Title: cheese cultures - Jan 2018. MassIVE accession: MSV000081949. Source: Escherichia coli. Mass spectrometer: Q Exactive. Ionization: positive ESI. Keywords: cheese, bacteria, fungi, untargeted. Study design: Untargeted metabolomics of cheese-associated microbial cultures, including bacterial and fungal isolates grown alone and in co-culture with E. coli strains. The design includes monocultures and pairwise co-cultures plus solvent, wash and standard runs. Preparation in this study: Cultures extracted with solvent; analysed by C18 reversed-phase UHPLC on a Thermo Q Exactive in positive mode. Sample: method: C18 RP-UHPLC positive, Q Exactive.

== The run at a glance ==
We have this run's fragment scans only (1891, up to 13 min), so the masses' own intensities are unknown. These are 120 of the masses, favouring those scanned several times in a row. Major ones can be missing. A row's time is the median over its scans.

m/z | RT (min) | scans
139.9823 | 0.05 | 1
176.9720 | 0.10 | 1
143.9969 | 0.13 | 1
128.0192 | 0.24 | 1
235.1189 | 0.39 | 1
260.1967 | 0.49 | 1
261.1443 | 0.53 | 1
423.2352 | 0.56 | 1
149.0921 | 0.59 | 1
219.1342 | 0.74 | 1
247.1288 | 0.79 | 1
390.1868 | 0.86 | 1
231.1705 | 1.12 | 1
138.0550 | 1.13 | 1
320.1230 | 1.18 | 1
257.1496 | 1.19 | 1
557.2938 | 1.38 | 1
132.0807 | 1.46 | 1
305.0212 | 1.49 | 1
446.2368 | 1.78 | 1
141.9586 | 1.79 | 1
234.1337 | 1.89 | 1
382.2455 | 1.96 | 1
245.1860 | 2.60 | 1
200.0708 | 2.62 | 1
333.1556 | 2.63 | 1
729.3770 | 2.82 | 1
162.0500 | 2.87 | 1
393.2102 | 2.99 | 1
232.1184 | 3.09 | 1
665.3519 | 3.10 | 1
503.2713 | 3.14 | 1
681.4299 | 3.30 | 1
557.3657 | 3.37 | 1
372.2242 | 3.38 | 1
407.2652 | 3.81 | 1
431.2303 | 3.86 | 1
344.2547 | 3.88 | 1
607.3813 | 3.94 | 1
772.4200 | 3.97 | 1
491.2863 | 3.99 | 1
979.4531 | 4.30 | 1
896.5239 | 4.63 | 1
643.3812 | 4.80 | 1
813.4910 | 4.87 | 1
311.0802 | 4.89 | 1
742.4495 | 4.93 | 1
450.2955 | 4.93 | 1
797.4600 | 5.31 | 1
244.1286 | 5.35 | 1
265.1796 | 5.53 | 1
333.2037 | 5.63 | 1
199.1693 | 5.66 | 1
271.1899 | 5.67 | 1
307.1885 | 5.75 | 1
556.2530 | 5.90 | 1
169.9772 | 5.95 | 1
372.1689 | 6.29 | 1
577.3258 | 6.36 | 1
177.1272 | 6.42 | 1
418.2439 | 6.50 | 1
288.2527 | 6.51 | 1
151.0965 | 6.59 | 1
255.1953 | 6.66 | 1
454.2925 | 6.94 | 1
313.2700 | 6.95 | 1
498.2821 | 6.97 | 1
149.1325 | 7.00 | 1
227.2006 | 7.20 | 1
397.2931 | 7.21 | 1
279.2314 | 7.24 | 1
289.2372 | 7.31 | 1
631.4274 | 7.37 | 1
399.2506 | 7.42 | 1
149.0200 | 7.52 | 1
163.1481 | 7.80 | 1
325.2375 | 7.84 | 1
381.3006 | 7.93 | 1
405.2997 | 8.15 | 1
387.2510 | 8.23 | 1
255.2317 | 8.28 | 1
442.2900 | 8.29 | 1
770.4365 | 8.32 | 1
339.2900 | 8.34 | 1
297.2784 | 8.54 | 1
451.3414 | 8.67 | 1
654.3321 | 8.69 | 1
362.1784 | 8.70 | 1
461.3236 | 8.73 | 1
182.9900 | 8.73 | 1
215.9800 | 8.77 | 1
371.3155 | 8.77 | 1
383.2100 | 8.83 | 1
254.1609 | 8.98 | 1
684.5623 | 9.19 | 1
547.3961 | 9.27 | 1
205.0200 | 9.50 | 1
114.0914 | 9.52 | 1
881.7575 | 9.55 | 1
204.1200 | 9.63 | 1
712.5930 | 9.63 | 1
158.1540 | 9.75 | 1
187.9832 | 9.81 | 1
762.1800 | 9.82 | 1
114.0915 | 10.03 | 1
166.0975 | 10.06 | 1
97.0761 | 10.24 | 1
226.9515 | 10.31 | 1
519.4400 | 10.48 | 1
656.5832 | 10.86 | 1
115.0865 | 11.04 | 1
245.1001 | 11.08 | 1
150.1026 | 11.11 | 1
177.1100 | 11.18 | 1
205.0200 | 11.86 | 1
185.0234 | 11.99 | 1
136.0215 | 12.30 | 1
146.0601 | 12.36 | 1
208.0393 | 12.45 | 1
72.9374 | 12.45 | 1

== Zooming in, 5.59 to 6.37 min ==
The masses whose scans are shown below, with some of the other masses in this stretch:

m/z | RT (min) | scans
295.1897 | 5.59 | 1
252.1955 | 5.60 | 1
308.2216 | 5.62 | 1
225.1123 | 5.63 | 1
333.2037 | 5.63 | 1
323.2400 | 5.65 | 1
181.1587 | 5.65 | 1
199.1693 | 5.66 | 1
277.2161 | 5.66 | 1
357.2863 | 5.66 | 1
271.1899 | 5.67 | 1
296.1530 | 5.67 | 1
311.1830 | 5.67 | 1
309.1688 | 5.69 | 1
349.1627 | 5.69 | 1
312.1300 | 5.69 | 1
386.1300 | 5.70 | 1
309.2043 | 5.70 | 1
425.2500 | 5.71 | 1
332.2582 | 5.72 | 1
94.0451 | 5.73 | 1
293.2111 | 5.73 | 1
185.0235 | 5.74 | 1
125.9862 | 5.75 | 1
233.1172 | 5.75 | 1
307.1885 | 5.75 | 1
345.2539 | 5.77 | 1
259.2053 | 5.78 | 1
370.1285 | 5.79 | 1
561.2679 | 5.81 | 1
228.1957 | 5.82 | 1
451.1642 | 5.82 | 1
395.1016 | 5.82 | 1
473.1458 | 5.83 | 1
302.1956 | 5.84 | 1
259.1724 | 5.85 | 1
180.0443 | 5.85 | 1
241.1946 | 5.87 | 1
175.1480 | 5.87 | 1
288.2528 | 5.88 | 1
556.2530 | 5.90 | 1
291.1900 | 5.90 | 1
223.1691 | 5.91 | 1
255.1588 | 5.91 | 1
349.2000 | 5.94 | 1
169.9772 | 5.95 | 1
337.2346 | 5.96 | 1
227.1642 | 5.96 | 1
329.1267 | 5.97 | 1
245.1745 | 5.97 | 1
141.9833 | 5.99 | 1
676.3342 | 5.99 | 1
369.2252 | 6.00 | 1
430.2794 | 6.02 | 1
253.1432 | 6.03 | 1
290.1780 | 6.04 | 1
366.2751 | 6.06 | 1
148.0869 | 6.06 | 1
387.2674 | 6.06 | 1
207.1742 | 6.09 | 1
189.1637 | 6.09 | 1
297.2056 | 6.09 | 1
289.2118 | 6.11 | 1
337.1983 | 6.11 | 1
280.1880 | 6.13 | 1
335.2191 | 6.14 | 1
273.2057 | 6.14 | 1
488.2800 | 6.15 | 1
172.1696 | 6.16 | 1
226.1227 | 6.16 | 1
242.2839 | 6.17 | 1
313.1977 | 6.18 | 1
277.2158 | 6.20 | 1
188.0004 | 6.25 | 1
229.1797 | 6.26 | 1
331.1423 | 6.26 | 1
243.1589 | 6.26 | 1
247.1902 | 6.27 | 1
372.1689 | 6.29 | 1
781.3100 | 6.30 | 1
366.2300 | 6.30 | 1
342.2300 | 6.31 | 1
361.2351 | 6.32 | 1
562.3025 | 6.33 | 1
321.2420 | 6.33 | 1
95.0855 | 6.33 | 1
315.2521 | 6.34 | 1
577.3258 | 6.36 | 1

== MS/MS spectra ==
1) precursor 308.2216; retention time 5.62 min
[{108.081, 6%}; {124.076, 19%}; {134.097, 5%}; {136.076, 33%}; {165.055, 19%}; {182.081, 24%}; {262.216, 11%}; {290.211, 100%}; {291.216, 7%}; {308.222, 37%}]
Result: Ion formula C18H30NO3+; adduct and structure open.
Fragment ions:
- m/z 108.081 C7H10N+
- m/z 124.076 C7H10NO+ (C11H20O2 lost)
- m/z 134.097 C9H12N+ (C9H18O3 lost)
- m/z 136.076 C8H10NO+ (C10H20O2 lost)
- m/z 165.055 C9H9O3+ (C9H21N lost)
- m/z 182.081 C9H12NO3+ (C9H18 lost)
- m/z 262.216 C17H28NO+ (CH2O2 lost)
- m/z 290.211 C18H28NO2+ (H2O lost)
- m/z 308.222 C18H30NO3+ precursor

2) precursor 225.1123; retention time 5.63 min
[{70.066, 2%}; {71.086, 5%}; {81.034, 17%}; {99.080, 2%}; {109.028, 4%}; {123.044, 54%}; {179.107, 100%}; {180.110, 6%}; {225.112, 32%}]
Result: C12H17O4+; most likely C12H16O4 as [M+H]+. No structure assigned.
Fragment ions:
- m/z 71.086 C5H11+ (C7H6O4 lost)
- m/z 81.034 C5H5O+ (C7H12O3 lost)
- m/z 123.044 C7H7O2+ (C5H10O2 lost)
- m/z 179.107 C11H15O2+ (CH2O2 lost)
- m/z 225.112 C12H17O4+ precursor

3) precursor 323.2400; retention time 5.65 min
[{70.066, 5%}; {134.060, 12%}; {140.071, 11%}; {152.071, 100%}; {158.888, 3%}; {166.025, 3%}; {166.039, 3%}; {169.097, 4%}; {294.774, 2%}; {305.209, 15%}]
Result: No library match. No confident formula.

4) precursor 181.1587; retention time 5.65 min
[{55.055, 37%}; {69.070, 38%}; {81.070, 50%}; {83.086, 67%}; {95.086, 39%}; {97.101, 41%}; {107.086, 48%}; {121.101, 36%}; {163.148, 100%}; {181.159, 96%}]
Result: Ion formula C12H21O+; adduct and structure open.
Fragment ions:
- m/z 55.055 C4H7+ (C8H14O lost)
- m/z 69.070 C5H9+ (C7H12O lost)
- m/z 81.070 C6H9+ (C6H12O lost)
- m/z 83.086 C6H11+ (C6H10O lost)
- m/z 95.086 C7H11+ (C5H10O lost)
- m/z 97.101 C7H13+ (C5H8O lost)
- m/z 107.086 C8H11+ (C4H10O lost)
- m/z 121.101 C9H13+ (C3H8O lost)
- m/z 163.148 C12H19+ (H2O lost)
- m/z 181.159 C12H21O+ precursor

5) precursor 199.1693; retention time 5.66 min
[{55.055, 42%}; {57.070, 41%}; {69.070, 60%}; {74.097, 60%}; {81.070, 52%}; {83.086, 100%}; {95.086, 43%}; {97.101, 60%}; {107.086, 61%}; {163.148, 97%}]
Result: Ion formula C12H23O2+; adduct and structure open.
Fragment ions:
- m/z 55.055 C4H7+ (C8H16O2 lost)
- m/z 57.070 C4H9+ (C8H14O2 lost)
- m/z 69.070 C5H9+ (C7H14O2 lost)
- m/z 81.070 C6H9+ (C6H14O2 lost)
- m/z 83.086 C6H11+ (C6H12O2 lost)
- m/z 95.086 C7H11+ (C5H12O2 lost)
- m/z 97.101 C7H13+ (C5H10O2 lost)
- m/z 107.086 C8H11+
- m/z 163.148 C12H19+ (2 H2O lost)

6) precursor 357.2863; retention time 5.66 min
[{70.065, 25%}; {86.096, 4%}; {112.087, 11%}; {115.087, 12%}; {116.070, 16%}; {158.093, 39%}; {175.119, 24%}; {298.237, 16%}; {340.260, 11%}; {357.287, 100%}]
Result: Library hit: Arg-C12:0; C18H36N4O3; [M+H]+; CCCCCCCCCCCC(=O)NC(CCCNC(=N)N)C(=O)O. The spectrum does not place double bonds or branches.
Fragment ions:
- m/z 70.065 C4H8N+
- m/z 112.087 C5H10N3+
- m/z 115.087 C5H11N2O+
- m/z 116.070 C5H10NO2+
- m/z 158.093 C6H12N3O2+ (C12H25NO lost)
- m/z 175.119 C6H15N4O2+ (C12H22O lost)
- m/z 298.237 C17H32NO3+ (CH5N3 lost)
- m/z 340.260 C18H34N3O3+ (NH3 lost)
- m/z 357.287 C18H37N4O3+ precursor

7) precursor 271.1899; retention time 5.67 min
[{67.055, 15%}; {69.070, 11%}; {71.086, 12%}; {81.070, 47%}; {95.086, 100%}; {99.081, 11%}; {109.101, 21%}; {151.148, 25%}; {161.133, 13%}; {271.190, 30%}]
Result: C15H27O4+; most likely C15H26O4 as [M+H]+. No structure assigned.
Fragment ions:
- m/z 67.055 C5H7+
- m/z 69.070 C5H9+
- m/z 71.086 C5H11+
- m/z 81.070 C6H9+ (C9H18O4 lost)
- m/z 95.086 C7H11+ (C8H16O4 lost)
- m/z 99.081 C6H11O+ (C9H16O3 lost)
- m/z 109.101 C8H13+ (C7H14O4 lost)
- m/z 151.148 C11H19+ (C4H8O4 lost)
- m/z 161.133 C12H17+
- m/z 271.190 C15H27O4+ precursor

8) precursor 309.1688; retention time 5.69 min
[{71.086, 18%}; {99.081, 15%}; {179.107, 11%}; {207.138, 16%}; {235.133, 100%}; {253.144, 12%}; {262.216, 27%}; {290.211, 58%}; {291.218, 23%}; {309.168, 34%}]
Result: Tentative composition C17H25O5+. This spectrum alone may not be enough to confirm it.
Fragment ions:
- m/z 71.086 C5H11+
- m/z 99.081 C6H11O+
- m/z 179.107 C11H15O2+ (C6H10O3 lost)
- m/z 207.138 C13H19O2+ (C4H6O3 lost)
- m/z 235.133 C14H19O3+ (C3H6O2 lost)
- m/z 253.144 C14H21O4+ (C3H4O lost)
- m/z 309.168 C17H25O5+ precursor
Chance of each structure for C17H24O5 [M+H]+:
- 15-decalonectrin, CC(=O)OC1CC2(C)C3(CO)CCC(C)=CC3OC1C21CO1 0.12
- none of these 0.88

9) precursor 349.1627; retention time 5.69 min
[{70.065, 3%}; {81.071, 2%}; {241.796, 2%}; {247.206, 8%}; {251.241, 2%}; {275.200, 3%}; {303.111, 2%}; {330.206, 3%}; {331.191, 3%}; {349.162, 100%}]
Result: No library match. No confident formula. Fragments with one fitting formula: 81.071 C6H9+, 70.065 C4H8N+.

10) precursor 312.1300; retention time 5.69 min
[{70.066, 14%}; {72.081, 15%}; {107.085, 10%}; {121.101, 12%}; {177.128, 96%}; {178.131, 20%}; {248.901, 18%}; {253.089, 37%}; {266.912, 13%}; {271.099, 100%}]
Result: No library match. No confident formula. Fragments with one fitting formula: 121.101 C9H13+, 107.085 C8H11+, 72.081 C4H10N+, 70.066 C4H8N+.

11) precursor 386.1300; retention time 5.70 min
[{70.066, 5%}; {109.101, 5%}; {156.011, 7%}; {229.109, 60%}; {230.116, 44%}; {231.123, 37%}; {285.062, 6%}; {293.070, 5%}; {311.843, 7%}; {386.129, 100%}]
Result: C18H20N5O3S+; most likely C18H19N5O3S as [M+H]+. No structure assigned.
Fragment ions:
- m/z 70.066 C4H8N+
- m/z 109.101 C8H13+
- m/z 156.011 C6H6NO2S+
- m/z 229.109 C12H13N4O+ (C6H7NO2S lost)
- m/z 230.116 C12H14N4O+•
- m/z 293.070 C12H13N4O3S+ (C6H7N lost)
- m/z 386.129 C18H20N5O3S+ precursor
Chance of each structure for C18H19N5O3S [M+H]+:
- Nc1ccc(S(=O)(=O)Nc2nc3ccccc3nc2N2CCOCC2)cc1 0.11
- none of these 0.89

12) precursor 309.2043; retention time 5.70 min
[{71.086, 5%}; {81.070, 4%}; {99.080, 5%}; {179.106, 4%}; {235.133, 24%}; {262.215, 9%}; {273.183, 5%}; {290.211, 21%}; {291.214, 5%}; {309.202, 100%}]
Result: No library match. No confident formula. Precursor loses 2 H2O to 273.183. Fragments with one fitting formula: 81.070 C6H9+, 71.086 C5H11+.

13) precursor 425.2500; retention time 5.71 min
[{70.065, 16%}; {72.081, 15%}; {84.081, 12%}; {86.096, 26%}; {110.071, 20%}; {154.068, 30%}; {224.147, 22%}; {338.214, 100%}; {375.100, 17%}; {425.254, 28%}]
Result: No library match. No confident formula. Fragments with one fitting formula: 110.071 C5H8N3+, 86.096 C5H12N+, 84.081 C5H10N+, 72.081 C4H10N+, 70.065 C4H8N+.

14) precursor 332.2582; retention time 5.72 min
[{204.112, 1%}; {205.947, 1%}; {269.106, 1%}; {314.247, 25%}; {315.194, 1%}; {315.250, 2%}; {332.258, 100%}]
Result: Ion formula C21H34NO2+; adduct and structure open.
Fragment ions:
- m/z 314.247 C21H32NO+ (H2O lost)
- m/z 332.258 C21H34NO2+ precursor

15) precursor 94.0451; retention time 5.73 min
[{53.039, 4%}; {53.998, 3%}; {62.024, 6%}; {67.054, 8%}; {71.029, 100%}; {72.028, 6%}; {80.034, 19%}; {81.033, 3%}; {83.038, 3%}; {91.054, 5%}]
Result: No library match. No confident formula.

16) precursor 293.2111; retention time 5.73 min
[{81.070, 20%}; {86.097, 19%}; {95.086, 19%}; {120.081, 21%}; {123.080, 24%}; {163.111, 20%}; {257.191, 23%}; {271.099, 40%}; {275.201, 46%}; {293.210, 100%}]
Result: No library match. No confident formula. Precursor loses H2O to 275.201, 2 H2O to 257.191. Fragments with one fitting formula: 123.080 C8H11O+, 95.086 C7H11+, 86.097 C5H12N+, 81.070 C6H9+.

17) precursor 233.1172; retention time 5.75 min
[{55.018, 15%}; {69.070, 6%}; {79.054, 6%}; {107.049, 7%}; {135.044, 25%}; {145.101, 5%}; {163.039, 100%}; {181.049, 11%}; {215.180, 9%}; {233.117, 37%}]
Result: Ion formula C14H17O3+; adduct and structure open.
Fragment ions:
- m/z 55.018 C3H3O+ (C11H14O2 lost)
- m/z 69.070 C5H9+ (C9H8O3 lost)
- m/z 79.054 C6H7+ (C8H10O3 lost)
- m/z 107.049 C7H7O+ (C7H10O2 lost)
- m/z 135.044 C8H7O2+ (C6H10O lost)
- m/z 145.101 C11H13+ (C3H4O3 lost)
- m/z 163.039 C9H7O3+ (C5H10 lost)
- m/z 233.117 C14H17O3+ precursor

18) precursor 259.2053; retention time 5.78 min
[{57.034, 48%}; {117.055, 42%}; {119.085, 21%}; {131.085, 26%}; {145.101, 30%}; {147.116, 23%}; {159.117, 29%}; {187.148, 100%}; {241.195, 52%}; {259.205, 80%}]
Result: Ion formula C18H27O+; adduct and structure open.
Fragment ions:
- m/z 57.034 C3H5O+
- m/z 119.085 C9H11+ (C9H16O lost)
- m/z 131.085 C10H11+ (C8H16O lost)
- m/z 145.101 C11H13+ (C7H14O lost)
- m/z 147.116 C11H15+ (C7H12O lost)
- m/z 159.117 C12H15+ (C6H12O lost)
- m/z 187.148 C14H19+ (C4H8O lost)
- m/z 241.195 C18H25+ (H2O lost)
- m/z 259.205 C18H27O+ precursor

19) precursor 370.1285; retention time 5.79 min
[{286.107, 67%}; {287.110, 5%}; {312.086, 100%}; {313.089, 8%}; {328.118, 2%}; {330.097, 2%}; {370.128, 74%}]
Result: Ion C20H20NO6+; neutral C20H19NO6, RDBE 12; structure open.
Fragment ions:
- m/z 286.107 C16H16NO4+ (C4H4O2 lost)
- m/z 312.086 C17H14NO5+ (C3H6O lost)
- m/z 370.128 C20H20NO6+ precursor

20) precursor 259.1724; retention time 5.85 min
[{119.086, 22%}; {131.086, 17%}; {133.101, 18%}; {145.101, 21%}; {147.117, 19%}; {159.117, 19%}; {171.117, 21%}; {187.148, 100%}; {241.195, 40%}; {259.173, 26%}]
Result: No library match. No confident formula.

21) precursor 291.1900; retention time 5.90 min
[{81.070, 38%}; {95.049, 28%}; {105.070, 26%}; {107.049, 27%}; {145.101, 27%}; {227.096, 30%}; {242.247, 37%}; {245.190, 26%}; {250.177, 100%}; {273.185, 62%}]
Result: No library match. No confident formula. Fragments with one fitting formula: 145.101 C11H13+, 105.070 C8H9+, 81.070 C6H9+.

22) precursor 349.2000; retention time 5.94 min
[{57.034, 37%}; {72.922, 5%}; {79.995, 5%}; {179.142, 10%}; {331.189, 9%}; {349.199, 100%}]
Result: Tentative composition C20H29O5+.
Fragment ions:
- m/z 57.034 C3H5O+
- m/z 349.199 C20H29O5+ precursor

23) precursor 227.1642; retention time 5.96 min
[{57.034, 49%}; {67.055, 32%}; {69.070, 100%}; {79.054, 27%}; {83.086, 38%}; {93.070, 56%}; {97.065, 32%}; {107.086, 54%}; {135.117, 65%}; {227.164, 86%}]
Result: Ion formula C13H23O3+; adduct and structure open.
Fragment ions:
- m/z 57.034 C3H5O+ (C10H18O2 lost)
- m/z 67.055 C5H7+ (C8H16O3 lost)
- m/z 69.070 C5H9+ (C8H14O3 lost)
- m/z 79.054 C6H7+ (C7H16O3 lost)
- m/z 83.086 C6H11+ (C7H12O3 lost)
- m/z 93.070 C7H9+ (C6H14O3 lost)
- m/z 97.065 C6H9O+ (C7H14O2 lost)
- m/z 107.086 C8H11+ (C5H12O3 lost)
- m/z 135.117 C10H15+ (C3H8O3 lost)
- m/z 227.164 C13H23O3+ precursor

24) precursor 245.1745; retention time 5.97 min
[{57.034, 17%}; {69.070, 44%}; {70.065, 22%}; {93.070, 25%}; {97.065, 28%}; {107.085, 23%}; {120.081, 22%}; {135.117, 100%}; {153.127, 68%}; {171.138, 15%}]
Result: Best formula C13H24O4 as [M+H]+; not identified further.
Fragment ions:
- m/z 57.034 C3H5O+ (C10H20O3 lost)
- m/z 69.070 C5H9+ (C8H16O4 lost)
- m/z 93.070 C7H9+
- m/z 97.065 C6H9O+ (C7H16O3 lost)
- m/z 107.085 C8H11+
- m/z 135.117 C10H15+
- m/z 153.127 C10H17O+ (C3H8O3 lost)
- m/z 171.138 C10H19O2+ (C3H6O2 lost)

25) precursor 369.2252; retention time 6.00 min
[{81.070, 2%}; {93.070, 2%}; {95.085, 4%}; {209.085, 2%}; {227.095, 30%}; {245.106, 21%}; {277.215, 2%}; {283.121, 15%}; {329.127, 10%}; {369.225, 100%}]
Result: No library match. No confident formula. Fragments with one fitting formula: 95.085 C7H11+, 93.070 C7H9+, 81.070 C6H9+.

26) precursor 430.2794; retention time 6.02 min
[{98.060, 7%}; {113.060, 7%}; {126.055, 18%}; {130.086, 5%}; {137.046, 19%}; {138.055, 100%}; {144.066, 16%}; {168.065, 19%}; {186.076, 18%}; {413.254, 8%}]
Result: Ion formula C22H40NO7+; adduct and structure open.
Fragment ions:
- m/z 98.060 C5H8NO+
- m/z 113.060 C6H9O2+
- m/z 126.055 C6H8NO2+
- m/z 130.086 C6H12NO2+
- m/z 138.055 C7H8NO2+
- m/z 144.066 C6H10NO3+
- m/z 168.065 C8H10NO3+
- m/z 186.076 C8H12NO4+
- m/z 413.254 C22H37O7+ (NH3 lost)
Chance of each structure for C22H41NO8 [M+H-H2O]+:
- CCCCCCCCCCCC(O)CC(=O)OC1C(O)C(CO)OC(O)C1NC(C)=O 0.09
- none of these 0.91

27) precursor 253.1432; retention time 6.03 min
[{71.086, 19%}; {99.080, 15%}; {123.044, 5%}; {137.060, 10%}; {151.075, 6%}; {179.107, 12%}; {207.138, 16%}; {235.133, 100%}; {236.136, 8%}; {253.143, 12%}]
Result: C14H21O4+; most likely C14H20O4 as [M+H]+. No structure assigned.
Fragment ions:
- m/z 71.086 C5H11+ (C9H10O4 lost)
- m/z 99.080 C6H11O+ (C8H10O3 lost)
- m/z 123.044 C7H7O2+ (C7H14O2 lost)
- m/z 137.060 C8H9O2+ (C6H12O2 lost)
- m/z 151.075 C9H11O2+ (C5H10O2 lost)
- m/z 179.107 C11H15O2+ (C3H6O2 lost)
- m/z 207.138 C13H19O2+ (CH2O2 lost)
- m/z 235.133 C14H19O3+ (H2O lost)
- m/z 253.143 C14H21O4+ precursor

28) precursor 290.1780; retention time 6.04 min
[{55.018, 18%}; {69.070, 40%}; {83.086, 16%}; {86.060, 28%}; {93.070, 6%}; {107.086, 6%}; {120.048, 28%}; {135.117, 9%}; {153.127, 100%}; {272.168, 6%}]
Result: C14H28NO3S+; most likely C14H27NO3S as [M+H]+. No structure assigned.
Fragment ions:
- m/z 55.018 C3H3O+
- m/z 69.070 C5H9+
- m/z 83.086 C6H11+
- m/z 86.060 C4H8NO+
- m/z 93.070 C7H9+
- m/z 107.086 C8H11+
- m/z 120.048 C4H10NOS+ (C10H18O2 lost)
- m/z 135.117 C10H15+
- m/z 153.127 C10H17O+ (C4H11NO2S lost)
- m/z 272.168 C14H26NO2S+ (H2O lost)
Chance of each structure for C14H27NO3S [M+H]+:
- S-(2-acetamidoethyl) 3-hydroxydecanethioate, CCCCCCCC(O)CC(=O)SCCNC(C)=O 0.32
- S-(2-acetamidoethyl) 5-hydroxy-4,6-dimethyloctanethioate, CCC(C)C(O)C(C)CCC(=O)SCCNC(C)=O 0.04
- none of these 0.64

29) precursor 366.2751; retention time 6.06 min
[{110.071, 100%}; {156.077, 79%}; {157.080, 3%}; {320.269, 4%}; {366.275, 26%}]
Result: C20H36N3O3+; most likely C20H35N3O3 as [M+H]+. No structure assigned.
Fragment ions:
- m/z 110.071 C5H8N3+
- m/z 156.077 C6H10N3O2+
- m/z 366.275 C20H36N3O3+ precursor
Chance of each structure for C20H35N3O3 [M+H]+:
- C14:0 N-Acyl Histidine, CCCCCCCCCCCCCC(=O)NC(Cc1cnc[nH]1)C(=O)O 0.14
- none of these 0.86

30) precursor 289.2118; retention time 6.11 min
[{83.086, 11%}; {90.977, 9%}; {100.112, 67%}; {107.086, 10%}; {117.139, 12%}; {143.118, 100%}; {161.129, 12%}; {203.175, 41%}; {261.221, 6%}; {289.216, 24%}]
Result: C14H29N2O4+; most likely C14H28N2O4 as [M+H]+. No structure assigned.
Fragment ions:
- m/z 83.086 C6H11+
- m/z 100.112 C6H14N+ (C8H15NO4 lost)
- m/z 107.086 C8H11+
- m/z 117.139 C6H17N2+ (C8H12O4 lost)
- m/z 143.118 C7H15N2O+ (C7H14O3 lost)
- m/z 161.129 C7H17N2O2+ (C7H12O2 lost)
- m/z 203.175 C10H23N2O2+ (C4H6O2 lost)
Chance of each structure for C14H28N2O4 [M+H]+:
- CC(C)OC(=O)NCCCCCCNC(=O)OC(C)C 0.18
- none of these 0.82

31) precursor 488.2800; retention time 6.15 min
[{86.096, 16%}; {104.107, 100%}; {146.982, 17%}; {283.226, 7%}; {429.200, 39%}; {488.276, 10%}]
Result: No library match. No confident formula. Fragments with one fitting formula: 104.107 C5H14NO+, 86.096 C5H12N+.

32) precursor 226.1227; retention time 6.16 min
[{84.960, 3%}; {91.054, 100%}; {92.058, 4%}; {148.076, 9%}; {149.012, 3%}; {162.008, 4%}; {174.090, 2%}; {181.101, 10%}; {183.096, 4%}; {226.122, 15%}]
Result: Ion formula C15H16NO+; adduct and structure open.
Fragment ions:
- m/z 91.054 C7H7+ (C8H9NO lost)
- m/z 148.076 C9H10NO+ (C6H6 lost)
- m/z 181.101 C14H13+ (CH3NO lost)
- m/z 226.122 C15H16NO+ precursor

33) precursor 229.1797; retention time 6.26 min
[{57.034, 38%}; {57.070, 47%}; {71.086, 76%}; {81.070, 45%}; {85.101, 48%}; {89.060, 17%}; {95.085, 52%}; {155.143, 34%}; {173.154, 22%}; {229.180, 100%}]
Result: Ion formula C13H25O3+; adduct and structure open.
Fragment ions:
- m/z 57.034 C3H5O+ (C10H20O2 lost)
- m/z 57.070 C4H9+ (C9H16O3 lost)
- m/z 71.086 C5H11+ (C8H14O3 lost)
- m/z 81.070 C6H9+ (C7H16O3 lost)
- m/z 85.101 C6H13+ (C7H12O3 lost)
- m/z 95.085 C7H11+ (C6H14O3 lost)
- m/z 155.143 C10H19O+ (C3H6O2 lost)
- m/z 173.154 C10H21O2+ (C3H4O lost)
- m/z 229.180 C13H25O3+ precursor

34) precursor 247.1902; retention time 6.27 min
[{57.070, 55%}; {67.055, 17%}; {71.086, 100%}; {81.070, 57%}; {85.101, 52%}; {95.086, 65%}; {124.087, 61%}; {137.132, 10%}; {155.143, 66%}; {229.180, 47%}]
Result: Probably MG 10:0, C13H26O4, as [M+H]+.
Fragment ions:
- m/z 57.070 C4H9+ (C9H18O4 lost)
- m/z 67.055 C5H7+
- m/z 71.086 C5H11+ (C8H16O4 lost)
- m/z 81.070 C6H9+
- m/z 85.101 C6H13+ (C7H14O4 lost)
- m/z 95.086 C7H11+
- m/z 137.132 C10H17+
- m/z 155.143 C10H19O+ (C3H8O3 lost)
- m/z 229.180 C13H25O3+ (H2O lost)

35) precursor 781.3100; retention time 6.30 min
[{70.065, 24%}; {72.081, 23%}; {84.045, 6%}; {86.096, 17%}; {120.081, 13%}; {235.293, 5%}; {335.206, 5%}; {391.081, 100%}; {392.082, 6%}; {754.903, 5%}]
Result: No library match. No confident formula. Fragments with one fitting formula: 120.081 C8H10N+, 86.096 C5H12N+, 84.045 C4H6NO+, 72.081 C4H10N+, 70.065 C4H8N+.

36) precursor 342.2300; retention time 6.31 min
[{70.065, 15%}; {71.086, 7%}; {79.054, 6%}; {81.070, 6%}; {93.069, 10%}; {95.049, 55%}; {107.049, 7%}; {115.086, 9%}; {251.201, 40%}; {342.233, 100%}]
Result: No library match. No confident formula. Fragments with one fitting formula: 115.086 C5H11N2O+, 107.049 C7H7O+, 95.049 C6H7O+, 93.069 C7H9+, 81.070 C6H9+, 79.054 C6H7+, 71.086 C5H11+, 70.065 C4H8N+.

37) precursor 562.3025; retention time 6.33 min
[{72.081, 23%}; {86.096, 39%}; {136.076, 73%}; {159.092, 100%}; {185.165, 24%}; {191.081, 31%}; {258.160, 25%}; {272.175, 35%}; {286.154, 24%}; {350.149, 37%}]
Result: C31H40N5O5+; most likely C31H39N5O5 as [M+H]+. No structure assigned.
Fragment ions:
- m/z 72.081 C4H10N+
- m/z 86.096 C5H12N+
- m/z 136.076 C8H10NO+
- m/z 159.092 C10H11N2+
- m/z 185.165 C10H21N2O+
- m/z 191.081 C10H11N2O2+
- m/z 258.160 C15H20N3O+
- m/z 272.175 C16H22N3O+
- m/z 286.154 C16H20N3O2+
- m/z 350.149 C20H20N3O3+

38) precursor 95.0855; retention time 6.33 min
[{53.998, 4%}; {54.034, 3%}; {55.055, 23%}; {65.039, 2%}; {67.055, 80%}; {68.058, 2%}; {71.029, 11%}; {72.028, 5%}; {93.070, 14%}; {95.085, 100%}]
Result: Ion formula C7H11+; adduct and structure open.
Fragment ions:
- m/z 55.055 C4H7+ (C3H4 lost)
- m/z 67.055 C5H7+ (C2H4 lost)
- m/z 95.085 C7H11+ precursor

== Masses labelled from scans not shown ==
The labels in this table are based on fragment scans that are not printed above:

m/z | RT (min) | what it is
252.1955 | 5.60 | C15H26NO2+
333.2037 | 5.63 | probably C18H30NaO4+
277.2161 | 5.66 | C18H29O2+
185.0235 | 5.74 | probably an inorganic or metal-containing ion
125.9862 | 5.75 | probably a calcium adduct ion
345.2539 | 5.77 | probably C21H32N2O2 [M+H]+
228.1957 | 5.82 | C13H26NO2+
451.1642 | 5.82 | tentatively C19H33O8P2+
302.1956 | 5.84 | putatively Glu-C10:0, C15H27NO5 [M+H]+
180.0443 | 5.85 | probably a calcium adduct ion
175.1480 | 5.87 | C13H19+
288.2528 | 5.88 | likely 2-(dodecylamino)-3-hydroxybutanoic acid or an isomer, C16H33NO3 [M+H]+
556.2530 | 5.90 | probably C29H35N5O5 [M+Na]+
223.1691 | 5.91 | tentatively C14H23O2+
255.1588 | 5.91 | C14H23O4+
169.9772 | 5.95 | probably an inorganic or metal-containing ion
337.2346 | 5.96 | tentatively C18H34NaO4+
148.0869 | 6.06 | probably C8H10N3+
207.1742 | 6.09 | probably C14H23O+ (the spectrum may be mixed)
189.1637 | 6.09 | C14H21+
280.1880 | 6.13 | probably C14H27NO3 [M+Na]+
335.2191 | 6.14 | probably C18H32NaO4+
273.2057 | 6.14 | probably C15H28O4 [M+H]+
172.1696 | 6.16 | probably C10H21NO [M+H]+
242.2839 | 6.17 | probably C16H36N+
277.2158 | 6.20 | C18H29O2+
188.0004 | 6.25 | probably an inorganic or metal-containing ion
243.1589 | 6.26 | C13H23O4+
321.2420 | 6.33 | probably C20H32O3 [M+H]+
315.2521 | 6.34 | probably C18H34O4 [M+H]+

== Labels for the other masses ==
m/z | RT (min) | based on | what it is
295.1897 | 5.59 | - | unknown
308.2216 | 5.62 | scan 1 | C18H30NO3+
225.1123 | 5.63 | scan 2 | probably C12H16O4 [M+H]+
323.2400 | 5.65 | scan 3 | unknown
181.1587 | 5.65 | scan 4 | C12H21O+
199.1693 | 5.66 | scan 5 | C12H23O2+
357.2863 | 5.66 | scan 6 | putatively Arg-C12:0 or an isomer, C18H36N4O3 [M+H]+
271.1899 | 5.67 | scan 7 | probably C15H26O4 [M+H]+
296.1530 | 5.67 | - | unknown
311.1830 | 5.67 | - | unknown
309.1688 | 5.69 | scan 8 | tentatively C17H25O5+
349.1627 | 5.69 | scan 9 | unknown
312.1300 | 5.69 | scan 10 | unknown
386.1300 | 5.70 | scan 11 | probably C18H19N5O3S [M+H]+
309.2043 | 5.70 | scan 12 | unknown
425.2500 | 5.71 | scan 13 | unknown
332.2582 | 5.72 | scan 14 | C21H34NO2+
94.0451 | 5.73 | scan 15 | unknown
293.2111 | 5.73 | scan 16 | unknown
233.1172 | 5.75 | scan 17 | C14H17O3+
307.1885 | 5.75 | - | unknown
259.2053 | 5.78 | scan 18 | C18H27O+
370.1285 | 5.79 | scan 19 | C20H20NO6+
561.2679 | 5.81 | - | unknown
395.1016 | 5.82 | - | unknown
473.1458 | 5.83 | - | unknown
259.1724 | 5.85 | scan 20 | unknown
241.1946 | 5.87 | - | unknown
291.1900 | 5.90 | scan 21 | unknown
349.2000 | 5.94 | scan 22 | tentatively C20H29O5+
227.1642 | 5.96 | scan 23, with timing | probably [M+H-H2O]+ of the molecule that gives 245.1745 (C13H24O4)
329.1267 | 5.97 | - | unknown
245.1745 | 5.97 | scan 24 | probably C13H24O4 [M+H]+
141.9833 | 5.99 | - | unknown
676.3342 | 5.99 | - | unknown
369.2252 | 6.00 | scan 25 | unknown
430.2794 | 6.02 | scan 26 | C22H40NO7+
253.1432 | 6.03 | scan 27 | probably C14H20O4 [M+H]+
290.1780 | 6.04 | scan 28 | probably C14H27NO3S [M+H]+
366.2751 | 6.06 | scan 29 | probably C20H35N3O3 [M+H]+
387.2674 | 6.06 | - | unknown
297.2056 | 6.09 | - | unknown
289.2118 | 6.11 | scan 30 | probably C14H28N2O4 [M+H]+
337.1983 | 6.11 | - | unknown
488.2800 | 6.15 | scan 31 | unknown
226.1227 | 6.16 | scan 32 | C15H16NO+
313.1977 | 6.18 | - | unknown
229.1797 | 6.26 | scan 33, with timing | probably [M+H-H2O]+ of the molecule that gives 247.1902 (likely MG 10:0)
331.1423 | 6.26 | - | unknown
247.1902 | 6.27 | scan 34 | likely MG 10:0, C13H26O4 [M+H]+
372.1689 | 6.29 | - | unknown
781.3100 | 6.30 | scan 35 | unknown
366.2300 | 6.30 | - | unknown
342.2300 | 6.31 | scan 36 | unknown
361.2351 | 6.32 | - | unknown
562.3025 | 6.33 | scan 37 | probably C31H39N5O5 [M+H]+
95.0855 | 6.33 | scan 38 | C7H11+
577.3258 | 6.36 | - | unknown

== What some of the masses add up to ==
- At 5.97 min, 2 masses probably come from one molecule, C13H24O4: 245.1745 [M+H]+ and 227.1642 [M+H-H2O]+.
- At 6.27 min, 2 masses probably come from one molecule, likely MG 10:0 (C13H26O4): 247.1902 [M+H]+ and 229.1797 [M+H-H2O]+.